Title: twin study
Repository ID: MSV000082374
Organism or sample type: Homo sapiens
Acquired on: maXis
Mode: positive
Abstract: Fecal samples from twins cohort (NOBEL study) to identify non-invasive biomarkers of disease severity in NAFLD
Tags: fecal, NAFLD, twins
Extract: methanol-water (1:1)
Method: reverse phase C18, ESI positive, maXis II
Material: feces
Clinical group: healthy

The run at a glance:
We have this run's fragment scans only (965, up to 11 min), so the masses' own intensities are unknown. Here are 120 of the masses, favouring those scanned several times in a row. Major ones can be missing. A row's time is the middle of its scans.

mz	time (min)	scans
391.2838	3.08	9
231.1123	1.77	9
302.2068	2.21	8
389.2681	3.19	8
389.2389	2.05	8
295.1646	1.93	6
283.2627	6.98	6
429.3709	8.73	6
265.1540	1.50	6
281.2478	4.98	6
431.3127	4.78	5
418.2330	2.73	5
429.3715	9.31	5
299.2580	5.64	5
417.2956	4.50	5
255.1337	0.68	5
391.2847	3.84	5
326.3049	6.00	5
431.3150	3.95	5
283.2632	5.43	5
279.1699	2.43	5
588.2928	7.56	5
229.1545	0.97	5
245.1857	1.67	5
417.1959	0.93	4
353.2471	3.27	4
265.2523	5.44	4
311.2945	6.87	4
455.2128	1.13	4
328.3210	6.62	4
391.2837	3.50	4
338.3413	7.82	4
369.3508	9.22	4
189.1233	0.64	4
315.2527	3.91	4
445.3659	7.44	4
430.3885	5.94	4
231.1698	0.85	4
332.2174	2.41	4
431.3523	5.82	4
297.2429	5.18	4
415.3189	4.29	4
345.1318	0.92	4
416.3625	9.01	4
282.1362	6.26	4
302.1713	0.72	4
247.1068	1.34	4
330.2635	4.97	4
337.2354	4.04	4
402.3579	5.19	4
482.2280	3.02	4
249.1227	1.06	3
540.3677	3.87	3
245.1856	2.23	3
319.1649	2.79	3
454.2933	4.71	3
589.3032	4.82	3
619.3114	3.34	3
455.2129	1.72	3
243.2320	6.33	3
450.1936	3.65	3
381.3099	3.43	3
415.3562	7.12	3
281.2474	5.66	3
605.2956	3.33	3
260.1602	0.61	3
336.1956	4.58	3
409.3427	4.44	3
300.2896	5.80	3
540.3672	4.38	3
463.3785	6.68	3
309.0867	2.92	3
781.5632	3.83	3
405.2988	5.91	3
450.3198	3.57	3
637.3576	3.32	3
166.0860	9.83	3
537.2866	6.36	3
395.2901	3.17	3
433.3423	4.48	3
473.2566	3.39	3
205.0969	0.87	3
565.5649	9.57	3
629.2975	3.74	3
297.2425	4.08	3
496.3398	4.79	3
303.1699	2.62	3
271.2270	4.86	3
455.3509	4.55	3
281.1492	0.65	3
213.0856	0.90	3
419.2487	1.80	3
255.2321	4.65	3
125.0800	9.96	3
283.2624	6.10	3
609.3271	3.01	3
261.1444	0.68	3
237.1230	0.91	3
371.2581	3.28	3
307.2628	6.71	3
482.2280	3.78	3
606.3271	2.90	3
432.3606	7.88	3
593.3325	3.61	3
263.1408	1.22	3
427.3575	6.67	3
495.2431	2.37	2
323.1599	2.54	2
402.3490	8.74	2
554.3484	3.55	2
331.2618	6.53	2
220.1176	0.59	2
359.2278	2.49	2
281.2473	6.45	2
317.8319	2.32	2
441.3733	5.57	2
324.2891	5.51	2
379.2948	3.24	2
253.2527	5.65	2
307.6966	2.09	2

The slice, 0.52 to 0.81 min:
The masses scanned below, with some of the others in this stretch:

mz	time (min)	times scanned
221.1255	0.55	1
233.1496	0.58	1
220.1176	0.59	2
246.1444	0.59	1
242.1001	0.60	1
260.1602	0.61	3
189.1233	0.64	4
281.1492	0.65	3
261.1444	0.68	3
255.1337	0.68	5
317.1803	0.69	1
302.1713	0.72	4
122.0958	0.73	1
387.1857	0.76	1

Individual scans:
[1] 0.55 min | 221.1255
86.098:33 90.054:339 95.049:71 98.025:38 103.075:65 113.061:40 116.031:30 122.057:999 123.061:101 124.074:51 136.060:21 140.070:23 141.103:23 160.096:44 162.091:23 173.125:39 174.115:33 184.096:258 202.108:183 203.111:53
Ion formula C10H18N2NaO2+; adduct and structure open.

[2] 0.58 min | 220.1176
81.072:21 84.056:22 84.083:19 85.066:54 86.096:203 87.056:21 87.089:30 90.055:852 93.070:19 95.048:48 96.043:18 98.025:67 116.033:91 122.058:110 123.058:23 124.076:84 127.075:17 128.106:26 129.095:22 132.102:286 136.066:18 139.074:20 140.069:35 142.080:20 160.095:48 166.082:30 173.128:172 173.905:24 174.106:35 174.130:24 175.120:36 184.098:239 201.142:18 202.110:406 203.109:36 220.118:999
[M+H]+ of C9H17NO5, probably pantothenic acid, CC(C)(CO)C(O)C(=O)NCCC(=O)O. A better scan would help confirm this.
Ranked candidates for C9H17NO5 [M+H]+:
- pantothenic acid, CC(C)(CO)C(O)C(=O)NCCC(=O)O: 0.84
- not listed: 0.16

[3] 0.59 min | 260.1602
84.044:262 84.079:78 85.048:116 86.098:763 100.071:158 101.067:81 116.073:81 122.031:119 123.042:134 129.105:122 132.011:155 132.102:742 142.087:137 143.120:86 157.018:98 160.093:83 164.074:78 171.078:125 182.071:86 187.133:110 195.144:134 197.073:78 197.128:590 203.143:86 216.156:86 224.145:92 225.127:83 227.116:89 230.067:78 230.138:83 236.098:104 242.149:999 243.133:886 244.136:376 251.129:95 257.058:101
Ion formula C11H22N3O4+; adduct and structure open. Likely class: Carboxylic acids and derivatives.
Ranked candidates:
- Pyroglutamylleucine, CC(C)CC(NC(=O)C1CCC(=O)N1)C(=O)O as [M+NH4]+: 0.13
- CC(C)CC(NC(=O)CCC(N)C(N)=O)C(=O)O as [M+H]+ (in silico): 0.04
- not listed: 0.83

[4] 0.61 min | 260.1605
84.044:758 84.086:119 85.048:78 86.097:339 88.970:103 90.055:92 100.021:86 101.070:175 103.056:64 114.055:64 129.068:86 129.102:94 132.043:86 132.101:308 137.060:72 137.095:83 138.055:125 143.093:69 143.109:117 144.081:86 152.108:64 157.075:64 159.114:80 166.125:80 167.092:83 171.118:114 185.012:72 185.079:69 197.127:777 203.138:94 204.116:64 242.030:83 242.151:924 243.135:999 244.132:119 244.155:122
C11H22N3O4+; most likely C11H21N3O4 as [M+H]+. No structure assigned.

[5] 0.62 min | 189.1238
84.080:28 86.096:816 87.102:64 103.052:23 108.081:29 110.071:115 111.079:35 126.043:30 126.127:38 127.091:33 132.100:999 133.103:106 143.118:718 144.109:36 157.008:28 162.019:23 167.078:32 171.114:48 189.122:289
C8H17N2O3+; most likely C8H16N2O3 as [M+H]+. No structure assigned. A better scan would help confirm this.

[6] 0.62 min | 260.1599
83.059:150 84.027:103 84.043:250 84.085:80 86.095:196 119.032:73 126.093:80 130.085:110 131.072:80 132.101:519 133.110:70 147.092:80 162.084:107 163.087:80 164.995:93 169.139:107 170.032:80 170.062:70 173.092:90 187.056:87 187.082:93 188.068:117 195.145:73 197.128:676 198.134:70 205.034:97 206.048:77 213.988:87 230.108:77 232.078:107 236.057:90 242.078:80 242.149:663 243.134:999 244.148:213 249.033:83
Ion formula C11H22N3O4+; adduct and structure open. Likely class: Carboxylic acids and derivatives.
Ranked candidates:
- Pyroglutamylleucine, CC(C)CC(NC(=O)C1CCC(=O)N1)C(=O)O as [M+NH4]+: 0.18
- CC(C)CC(NC(=O)CCC(N)C(N)=O)C(=O)O as [M+H]+ (in silico): 0.05
- not listed: 0.77

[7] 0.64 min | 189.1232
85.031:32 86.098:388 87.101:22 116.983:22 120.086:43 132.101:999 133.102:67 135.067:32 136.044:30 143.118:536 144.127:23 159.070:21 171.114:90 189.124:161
C8H17N2O3+; most likely C8H16N2O3 as [M+H]+. No structure assigned. A better scan would help confirm this.

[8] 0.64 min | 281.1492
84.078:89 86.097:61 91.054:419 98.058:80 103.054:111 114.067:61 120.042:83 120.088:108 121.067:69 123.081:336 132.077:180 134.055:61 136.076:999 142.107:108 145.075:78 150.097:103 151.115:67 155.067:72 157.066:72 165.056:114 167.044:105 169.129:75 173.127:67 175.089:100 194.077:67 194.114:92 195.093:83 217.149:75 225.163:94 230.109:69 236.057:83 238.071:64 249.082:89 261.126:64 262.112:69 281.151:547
Fragments with one fitting formula: 136.076 C8H10NO+, 103.054 C8H7+, 91.054 C7H7+, 86.097 C5H12N+. Possible markers: 136.076 (tyrosine immonium), 91.054 (benzyl or tropylium).

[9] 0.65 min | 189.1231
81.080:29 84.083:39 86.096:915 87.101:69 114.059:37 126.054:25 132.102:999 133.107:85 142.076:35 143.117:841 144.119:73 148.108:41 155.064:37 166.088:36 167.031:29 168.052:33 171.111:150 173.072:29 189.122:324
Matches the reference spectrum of Gly-Leu. Formula C8H16N2O3, ion [M+H]+, structure CC(C)CC(NC(=O)CN)C(=O)O. Stereochemistry is not determined.

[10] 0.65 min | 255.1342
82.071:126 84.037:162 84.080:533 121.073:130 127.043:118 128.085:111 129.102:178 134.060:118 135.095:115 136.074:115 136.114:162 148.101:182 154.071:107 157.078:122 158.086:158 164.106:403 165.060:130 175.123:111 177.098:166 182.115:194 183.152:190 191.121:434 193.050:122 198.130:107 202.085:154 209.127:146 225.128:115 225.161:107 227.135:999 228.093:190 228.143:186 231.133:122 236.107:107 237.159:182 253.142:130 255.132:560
Tentative composition C12H19N2O4+. A better scan would help confirm this. Some main peaks are unassigned, so the spectrum may be mixed.

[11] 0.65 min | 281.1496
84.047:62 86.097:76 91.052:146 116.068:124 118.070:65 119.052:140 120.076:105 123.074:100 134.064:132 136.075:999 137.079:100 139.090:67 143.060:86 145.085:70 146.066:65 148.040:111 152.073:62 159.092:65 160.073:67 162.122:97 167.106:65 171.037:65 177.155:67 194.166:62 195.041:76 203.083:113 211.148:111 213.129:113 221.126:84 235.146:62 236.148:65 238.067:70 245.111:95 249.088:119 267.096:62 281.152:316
Tentatively Tyrosyl-Valine, CC(C)C(NC(=O)C(N)Cc1ccc(O)cc1)C(=O)O or a related isomer (C14H20N2O4, [M+H]+).
Ranked candidates for C14H20N2O4 [M+H]+:
- Tyrosyl-Valine, CC(C)C(NC(=O)C(N)Cc1ccc(O)cc1)C(=O)O: 0.23
- not listed: 0.77

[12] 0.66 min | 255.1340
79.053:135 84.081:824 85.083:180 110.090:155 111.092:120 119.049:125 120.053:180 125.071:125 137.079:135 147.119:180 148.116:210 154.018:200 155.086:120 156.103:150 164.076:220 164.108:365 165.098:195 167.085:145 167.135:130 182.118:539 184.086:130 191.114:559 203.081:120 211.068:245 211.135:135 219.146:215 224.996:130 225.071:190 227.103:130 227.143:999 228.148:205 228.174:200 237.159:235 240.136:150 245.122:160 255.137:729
Mass differences fit C2H4 to 227.103. Fragments with one fitting formula: 125.071 C6H9N2O+, 111.092 C6H11N2+, 84.081 C5H10N+. Possible markers: 84.081 (lysine or pipecolate immonium).

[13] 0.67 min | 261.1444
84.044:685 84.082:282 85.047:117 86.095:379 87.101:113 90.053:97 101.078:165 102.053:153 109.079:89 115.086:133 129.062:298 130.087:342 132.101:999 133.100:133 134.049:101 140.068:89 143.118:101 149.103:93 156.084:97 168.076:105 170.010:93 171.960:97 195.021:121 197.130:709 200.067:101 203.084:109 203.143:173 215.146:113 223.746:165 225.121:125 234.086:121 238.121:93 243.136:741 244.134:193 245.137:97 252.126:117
C11H21N2O5+; most likely C11H20N2O5 as [M+H]+. No structure assigned.

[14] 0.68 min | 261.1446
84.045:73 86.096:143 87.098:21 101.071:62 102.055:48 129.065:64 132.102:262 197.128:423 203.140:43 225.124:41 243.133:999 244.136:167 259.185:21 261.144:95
Tentatively Glu-Leu, CC(C)CC(NC(=O)C(N)CCC(=O)O)C(=O)O or a related isomer (C11H20N2O5, [M+H]+).
Ranked candidates for C11H20N2O5 [M+H]+:
- Glu-Leu, CC(C)CC(NC(=O)C(N)CCC(=O)O)C(=O)O: 0.18
- glutamylisoleucine, CCC(C)C(NC(=O)C(N)CCC(=O)O)C(=O)O: 0.14
- gamma-Glutamylleucine, CC(C)CC(NC(=O)CCC(N)C(=O)O)C(=O)O: 0.05
- not listed: 0.63

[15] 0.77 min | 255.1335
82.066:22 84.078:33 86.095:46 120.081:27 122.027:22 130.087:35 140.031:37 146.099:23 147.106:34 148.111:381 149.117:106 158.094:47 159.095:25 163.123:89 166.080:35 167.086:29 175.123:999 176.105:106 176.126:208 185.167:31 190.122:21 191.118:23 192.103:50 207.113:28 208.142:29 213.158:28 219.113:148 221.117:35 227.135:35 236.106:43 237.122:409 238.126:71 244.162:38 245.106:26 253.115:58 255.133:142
Tentatively pyrraline, NC(CCCCn1c(C=O)ccc1CO)C(=O)O (C12H18N2O4, [M+H]+).
Ranked candidates for C12H18N2O4 [M+H]+:
- pyrraline, NC(CCCCn1c(C=O)ccc1CO)C(=O)O: 0.64
- NCCCCC(C(=O)O)n1c(C=O)ccc1CO (in silico): 0.03
- not listed: 0.33

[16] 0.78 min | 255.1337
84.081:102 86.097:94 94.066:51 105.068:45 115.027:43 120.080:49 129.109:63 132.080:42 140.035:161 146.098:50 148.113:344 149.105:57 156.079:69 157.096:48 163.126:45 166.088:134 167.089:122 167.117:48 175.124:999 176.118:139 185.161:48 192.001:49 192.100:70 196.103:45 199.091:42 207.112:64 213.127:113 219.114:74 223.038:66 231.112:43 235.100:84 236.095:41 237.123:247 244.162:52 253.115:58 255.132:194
Ion formula C12H19N2O4+; adduct and structure open.

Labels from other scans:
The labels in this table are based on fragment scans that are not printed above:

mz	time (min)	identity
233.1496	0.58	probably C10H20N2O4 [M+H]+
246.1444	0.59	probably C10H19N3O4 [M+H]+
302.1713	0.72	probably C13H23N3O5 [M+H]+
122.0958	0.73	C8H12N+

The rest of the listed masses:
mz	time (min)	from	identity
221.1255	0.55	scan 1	C10H18N2NaO2+
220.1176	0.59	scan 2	likely pantothenic acid, C9H17NO5 [M+H]+
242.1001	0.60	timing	probably [M+Na]+ of the molecule that gives 220.1176 (likely pantothenic acid)
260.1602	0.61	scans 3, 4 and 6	probably C11H21N3O4 [M+H]+
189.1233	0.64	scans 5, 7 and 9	putatively Gly-Leu or an isomer, C8H16N2O3 [M+H]+
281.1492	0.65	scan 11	tentatively Tyrosyl-Valine or an isomer, C14H20N2O4 [M+H]+
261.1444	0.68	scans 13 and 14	tentatively Glu-Leu or an isomer, C11H20N2O5 [M+H]+
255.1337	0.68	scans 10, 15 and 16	tentatively pyrraline, C12H18N2O4 [M+H]+
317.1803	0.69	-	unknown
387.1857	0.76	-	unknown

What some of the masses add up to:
- At 0.59 min, 2 masses probably come from one molecule, likely pantothenic acid (C9H17NO5): 220.1176 [M+H]+ and 242.1001 [M+Na]+.